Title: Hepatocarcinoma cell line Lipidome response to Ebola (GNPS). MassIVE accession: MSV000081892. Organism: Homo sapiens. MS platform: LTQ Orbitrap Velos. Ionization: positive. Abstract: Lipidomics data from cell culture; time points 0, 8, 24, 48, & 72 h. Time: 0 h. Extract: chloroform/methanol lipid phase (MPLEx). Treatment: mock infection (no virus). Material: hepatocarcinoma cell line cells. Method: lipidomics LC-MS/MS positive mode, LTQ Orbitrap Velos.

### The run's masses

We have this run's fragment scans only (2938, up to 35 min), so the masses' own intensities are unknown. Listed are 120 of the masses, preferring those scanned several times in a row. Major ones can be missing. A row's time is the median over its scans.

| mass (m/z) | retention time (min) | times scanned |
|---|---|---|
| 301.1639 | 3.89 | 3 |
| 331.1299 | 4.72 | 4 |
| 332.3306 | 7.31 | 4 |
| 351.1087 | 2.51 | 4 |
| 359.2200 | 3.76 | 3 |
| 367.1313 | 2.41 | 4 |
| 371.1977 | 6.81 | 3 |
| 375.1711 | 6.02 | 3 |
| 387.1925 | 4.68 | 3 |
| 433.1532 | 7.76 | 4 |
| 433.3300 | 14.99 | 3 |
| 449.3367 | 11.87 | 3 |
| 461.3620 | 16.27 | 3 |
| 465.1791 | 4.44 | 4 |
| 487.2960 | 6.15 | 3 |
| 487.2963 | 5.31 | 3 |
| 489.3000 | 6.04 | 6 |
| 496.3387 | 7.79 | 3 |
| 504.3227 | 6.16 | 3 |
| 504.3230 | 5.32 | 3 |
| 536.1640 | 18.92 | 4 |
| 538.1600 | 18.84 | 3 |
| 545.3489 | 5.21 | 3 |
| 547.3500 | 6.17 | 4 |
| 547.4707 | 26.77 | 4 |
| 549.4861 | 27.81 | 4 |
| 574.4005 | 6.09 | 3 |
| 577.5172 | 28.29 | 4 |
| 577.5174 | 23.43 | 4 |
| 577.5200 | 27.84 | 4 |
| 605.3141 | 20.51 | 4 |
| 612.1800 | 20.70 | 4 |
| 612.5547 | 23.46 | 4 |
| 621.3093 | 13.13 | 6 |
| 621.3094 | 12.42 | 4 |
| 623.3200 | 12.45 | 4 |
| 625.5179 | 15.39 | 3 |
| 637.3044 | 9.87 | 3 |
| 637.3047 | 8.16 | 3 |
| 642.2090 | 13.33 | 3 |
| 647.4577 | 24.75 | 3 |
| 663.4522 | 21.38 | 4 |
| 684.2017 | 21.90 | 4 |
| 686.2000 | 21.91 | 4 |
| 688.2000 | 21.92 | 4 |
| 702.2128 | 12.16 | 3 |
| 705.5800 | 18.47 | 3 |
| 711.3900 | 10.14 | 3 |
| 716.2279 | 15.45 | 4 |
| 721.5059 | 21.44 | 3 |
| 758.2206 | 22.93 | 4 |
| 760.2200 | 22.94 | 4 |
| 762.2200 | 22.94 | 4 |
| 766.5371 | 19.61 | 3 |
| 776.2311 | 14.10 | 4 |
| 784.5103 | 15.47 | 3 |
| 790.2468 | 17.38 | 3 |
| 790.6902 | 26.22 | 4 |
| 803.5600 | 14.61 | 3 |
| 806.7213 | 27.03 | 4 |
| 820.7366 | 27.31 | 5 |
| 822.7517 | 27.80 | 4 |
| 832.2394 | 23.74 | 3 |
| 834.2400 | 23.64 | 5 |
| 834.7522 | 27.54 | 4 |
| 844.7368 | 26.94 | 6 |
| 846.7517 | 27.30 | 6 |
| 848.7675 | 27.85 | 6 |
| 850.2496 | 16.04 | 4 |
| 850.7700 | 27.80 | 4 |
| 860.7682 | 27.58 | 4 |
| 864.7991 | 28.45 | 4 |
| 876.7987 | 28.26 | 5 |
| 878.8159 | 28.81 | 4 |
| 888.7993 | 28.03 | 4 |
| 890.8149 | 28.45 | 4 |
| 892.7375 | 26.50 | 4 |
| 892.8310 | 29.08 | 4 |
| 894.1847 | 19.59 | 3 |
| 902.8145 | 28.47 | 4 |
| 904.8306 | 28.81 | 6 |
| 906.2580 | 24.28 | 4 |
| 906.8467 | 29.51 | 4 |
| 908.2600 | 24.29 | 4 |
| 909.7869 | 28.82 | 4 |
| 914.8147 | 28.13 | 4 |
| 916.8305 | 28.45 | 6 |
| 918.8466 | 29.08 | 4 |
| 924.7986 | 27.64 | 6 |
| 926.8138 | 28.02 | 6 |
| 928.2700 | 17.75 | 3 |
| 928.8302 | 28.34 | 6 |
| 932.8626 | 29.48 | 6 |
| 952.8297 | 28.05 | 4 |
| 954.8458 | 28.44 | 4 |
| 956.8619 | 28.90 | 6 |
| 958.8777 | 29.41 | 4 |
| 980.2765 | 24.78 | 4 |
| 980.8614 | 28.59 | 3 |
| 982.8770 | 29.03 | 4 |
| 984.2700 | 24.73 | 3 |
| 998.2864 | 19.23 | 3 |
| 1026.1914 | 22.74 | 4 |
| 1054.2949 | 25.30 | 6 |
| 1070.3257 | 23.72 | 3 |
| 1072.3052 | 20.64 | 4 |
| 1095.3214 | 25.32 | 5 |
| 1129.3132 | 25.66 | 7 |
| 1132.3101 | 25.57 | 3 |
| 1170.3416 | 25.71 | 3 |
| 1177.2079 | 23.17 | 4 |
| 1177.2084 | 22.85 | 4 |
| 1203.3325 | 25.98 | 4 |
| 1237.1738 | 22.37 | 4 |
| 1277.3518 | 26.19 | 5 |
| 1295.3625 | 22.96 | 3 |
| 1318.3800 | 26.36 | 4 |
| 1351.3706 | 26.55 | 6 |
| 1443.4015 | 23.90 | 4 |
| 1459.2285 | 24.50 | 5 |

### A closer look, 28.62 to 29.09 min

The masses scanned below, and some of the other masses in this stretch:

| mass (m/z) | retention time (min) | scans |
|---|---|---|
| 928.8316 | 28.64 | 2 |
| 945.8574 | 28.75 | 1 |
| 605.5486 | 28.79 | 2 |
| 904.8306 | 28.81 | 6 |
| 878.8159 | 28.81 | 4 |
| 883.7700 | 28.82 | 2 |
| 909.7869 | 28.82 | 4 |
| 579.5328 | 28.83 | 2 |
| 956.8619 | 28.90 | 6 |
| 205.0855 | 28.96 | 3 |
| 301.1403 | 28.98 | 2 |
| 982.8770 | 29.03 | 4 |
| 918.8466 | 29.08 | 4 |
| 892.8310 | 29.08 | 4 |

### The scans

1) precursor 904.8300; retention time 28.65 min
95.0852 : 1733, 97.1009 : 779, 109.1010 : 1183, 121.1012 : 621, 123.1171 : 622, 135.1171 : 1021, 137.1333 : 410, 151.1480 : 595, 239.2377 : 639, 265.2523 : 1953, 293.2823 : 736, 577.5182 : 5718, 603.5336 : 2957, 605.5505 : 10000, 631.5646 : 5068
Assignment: [M+NH4]+ of TG 54:2, C57H106O6 (rule-based lipid annotation).

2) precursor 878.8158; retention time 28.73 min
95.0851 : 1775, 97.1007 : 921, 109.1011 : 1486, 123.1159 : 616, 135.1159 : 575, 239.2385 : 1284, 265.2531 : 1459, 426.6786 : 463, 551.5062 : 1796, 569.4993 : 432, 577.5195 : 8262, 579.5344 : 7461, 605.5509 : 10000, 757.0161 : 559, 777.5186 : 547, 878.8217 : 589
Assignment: Lipid: TG 52:1 (C55H104O6, [M+NH4]+).

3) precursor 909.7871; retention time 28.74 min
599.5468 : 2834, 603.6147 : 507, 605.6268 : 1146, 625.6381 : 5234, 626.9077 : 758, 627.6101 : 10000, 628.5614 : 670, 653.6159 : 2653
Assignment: Comes out with scan 1, and the two masses fit one molecule, C57H106O6, as [M+NH4]+ there and [M+Na]+ here. That would make the ion C57H106NaO6+.

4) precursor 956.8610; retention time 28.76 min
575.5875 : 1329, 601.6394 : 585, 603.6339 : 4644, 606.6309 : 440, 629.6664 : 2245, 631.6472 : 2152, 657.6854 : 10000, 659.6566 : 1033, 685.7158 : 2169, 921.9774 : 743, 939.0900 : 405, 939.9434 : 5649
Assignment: Best ion formula, uncertain: C61H114NO6+. A better scan would help confirm this.

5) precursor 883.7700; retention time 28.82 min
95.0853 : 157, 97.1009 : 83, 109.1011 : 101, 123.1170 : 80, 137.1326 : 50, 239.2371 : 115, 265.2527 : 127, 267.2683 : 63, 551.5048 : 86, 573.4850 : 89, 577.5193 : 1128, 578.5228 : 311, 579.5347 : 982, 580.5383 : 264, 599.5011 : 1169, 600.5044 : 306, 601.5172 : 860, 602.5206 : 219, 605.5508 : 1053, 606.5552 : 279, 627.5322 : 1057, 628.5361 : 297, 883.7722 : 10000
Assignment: Comes out with scan 2, and the two masses fit one molecule, C55H104O6, as [M+NH4]+ there and [M+Na]+ here. The ion is then C55H104NaO6+.

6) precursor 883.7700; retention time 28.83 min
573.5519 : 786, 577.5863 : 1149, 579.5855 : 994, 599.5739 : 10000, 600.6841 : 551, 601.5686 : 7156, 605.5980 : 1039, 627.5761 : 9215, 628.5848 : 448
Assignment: Comes out with scan 2, and the two masses fit one molecule, C55H104O6, as [M+NH4]+ there and [M+Na]+ here. That would make the ion C55H104NaO6+.

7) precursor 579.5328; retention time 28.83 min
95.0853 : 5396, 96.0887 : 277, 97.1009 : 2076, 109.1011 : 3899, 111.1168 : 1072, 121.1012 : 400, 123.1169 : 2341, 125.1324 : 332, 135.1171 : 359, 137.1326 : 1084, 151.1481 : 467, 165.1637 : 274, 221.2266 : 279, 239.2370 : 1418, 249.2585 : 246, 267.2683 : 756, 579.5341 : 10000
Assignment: Best ion formula, uncertain: C37H71O4+.

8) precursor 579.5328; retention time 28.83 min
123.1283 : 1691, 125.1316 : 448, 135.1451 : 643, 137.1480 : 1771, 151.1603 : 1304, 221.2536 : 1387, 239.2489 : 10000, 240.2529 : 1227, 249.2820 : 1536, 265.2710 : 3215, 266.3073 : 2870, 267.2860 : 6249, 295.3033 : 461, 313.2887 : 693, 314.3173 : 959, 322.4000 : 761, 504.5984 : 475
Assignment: Ion formula C37H71O4+; adduct and structure open. A better scan would help confirm this.

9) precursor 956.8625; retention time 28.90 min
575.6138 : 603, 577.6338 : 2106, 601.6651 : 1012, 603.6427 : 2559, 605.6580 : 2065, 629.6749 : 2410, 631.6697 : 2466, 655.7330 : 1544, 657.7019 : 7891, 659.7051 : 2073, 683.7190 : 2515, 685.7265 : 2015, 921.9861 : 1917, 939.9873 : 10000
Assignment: Best ion formula, uncertain: C61H114NO6+. A better scan would help confirm this.

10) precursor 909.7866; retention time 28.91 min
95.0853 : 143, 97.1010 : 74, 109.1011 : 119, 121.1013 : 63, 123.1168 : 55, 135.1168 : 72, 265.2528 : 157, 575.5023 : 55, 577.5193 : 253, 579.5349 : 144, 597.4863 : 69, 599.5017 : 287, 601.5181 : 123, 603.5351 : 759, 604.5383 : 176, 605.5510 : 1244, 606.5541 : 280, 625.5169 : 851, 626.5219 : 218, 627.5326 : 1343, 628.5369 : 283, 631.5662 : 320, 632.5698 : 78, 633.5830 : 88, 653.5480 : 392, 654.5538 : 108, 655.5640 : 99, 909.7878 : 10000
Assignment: This mass peaks at the same time as that of scan 1, and together they fit one molecule, C57H106O6, as [M+NH4]+ there and [M+Na]+ here. That would make the ion C57H106NaO6+.

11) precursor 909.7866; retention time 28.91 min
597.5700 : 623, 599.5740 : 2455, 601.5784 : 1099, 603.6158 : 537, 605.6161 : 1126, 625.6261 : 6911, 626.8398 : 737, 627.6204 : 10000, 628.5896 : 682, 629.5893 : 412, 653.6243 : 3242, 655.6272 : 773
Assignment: This mass peaks at the same time as that of scan 1, and the two masses fit one molecule, C57H106O6, as [M+NH4]+ there and [M+Na]+ here. So this ion is probably C57H106NaO6+.

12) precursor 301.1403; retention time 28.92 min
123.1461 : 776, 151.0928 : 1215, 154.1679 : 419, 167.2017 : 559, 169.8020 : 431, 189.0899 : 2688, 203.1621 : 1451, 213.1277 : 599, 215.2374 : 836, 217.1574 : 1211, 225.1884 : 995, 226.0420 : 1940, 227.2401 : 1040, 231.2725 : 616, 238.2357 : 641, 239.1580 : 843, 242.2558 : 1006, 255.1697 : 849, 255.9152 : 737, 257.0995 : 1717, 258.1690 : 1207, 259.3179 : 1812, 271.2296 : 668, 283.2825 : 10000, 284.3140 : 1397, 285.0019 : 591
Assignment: Best ion formula, uncertain: C16H22NaO4+. Much of the strong signal is not assigned to this ion.

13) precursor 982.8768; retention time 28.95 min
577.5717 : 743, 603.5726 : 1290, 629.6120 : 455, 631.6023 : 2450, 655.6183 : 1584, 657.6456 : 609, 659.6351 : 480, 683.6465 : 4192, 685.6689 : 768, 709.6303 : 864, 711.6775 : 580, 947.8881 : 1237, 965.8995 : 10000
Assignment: Best ion formula, uncertain: C63H116NO6+. A better scan would help confirm this. Much of the strong signal is not assigned to this ion.

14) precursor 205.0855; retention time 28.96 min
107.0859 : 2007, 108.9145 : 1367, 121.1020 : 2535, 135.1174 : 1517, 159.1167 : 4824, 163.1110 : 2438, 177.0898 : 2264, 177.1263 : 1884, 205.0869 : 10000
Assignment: Ion formula C12H13O3+; adduct and structure open. A better scan would help confirm this.

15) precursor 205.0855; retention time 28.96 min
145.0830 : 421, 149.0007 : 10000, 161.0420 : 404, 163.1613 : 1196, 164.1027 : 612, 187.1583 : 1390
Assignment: Ion formula C12H13O3+; adduct and structure open. A better scan would help confirm this. Much of the strong signal is not assigned to this ion.

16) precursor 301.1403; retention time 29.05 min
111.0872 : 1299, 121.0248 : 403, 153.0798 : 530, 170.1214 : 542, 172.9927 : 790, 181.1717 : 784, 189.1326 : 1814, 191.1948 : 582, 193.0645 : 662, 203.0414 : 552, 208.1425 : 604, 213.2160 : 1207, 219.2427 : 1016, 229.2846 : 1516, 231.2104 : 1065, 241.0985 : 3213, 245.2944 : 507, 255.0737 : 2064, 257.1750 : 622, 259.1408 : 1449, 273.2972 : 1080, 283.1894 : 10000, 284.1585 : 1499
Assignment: Ion formula C16H22NaO4+; adduct and structure open. This ion alone may not settle the call. Much of the strong signal is not assigned to this ion.

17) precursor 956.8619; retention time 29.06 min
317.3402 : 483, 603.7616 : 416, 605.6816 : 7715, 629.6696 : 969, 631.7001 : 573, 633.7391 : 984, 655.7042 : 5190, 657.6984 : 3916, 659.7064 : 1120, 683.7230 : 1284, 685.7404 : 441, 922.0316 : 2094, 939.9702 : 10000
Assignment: Best ion formula, uncertain: C61H114NO6+.

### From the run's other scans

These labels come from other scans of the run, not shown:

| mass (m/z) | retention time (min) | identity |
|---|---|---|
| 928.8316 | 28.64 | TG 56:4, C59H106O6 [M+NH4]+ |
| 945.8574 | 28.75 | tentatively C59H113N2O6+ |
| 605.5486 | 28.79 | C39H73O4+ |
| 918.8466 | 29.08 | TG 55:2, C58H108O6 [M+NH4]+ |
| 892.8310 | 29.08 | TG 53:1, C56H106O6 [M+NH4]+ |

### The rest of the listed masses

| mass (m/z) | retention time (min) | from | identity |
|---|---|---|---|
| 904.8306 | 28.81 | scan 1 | TG 54:2, C57H106O6 [M+NH4]+ |
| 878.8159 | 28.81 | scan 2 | TG 52:1, C55H104O6 [M+NH4]+ |
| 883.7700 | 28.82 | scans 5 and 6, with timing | probably [M+Na]+ of the molecule that gives 878.8159 (TG 52:1) |
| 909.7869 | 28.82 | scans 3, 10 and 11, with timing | probably [M+Na]+ of the molecule that gives 904.8306 (TG 54:2) |
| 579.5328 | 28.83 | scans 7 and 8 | tentatively C37H71O4+ |
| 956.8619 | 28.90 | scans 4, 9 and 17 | tentatively C61H114NO6+ |
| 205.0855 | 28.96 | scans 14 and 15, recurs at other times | probably C12H13O3+ (perhaps background, or a peak's tail) |
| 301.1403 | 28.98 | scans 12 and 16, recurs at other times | tentatively C16H22NaO4+ (the spectrum may be mixed) (perhaps background, or a peak's tail) |
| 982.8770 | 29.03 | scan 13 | tentatively C63H116NO6+ (the spectrum may be mixed) |

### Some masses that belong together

- At 28.81 min, 2 masses probably come from one molecule, TG 54:2 (C57H106O6): 904.8306 [M+NH4]+ and 909.7869 [M+Na]+.
- At 28.81 min, 2 masses probably come from one molecule, TG 52:1 (C55H104O6): 878.8159 [M+NH4]+ and 883.7700 [M+Na]+.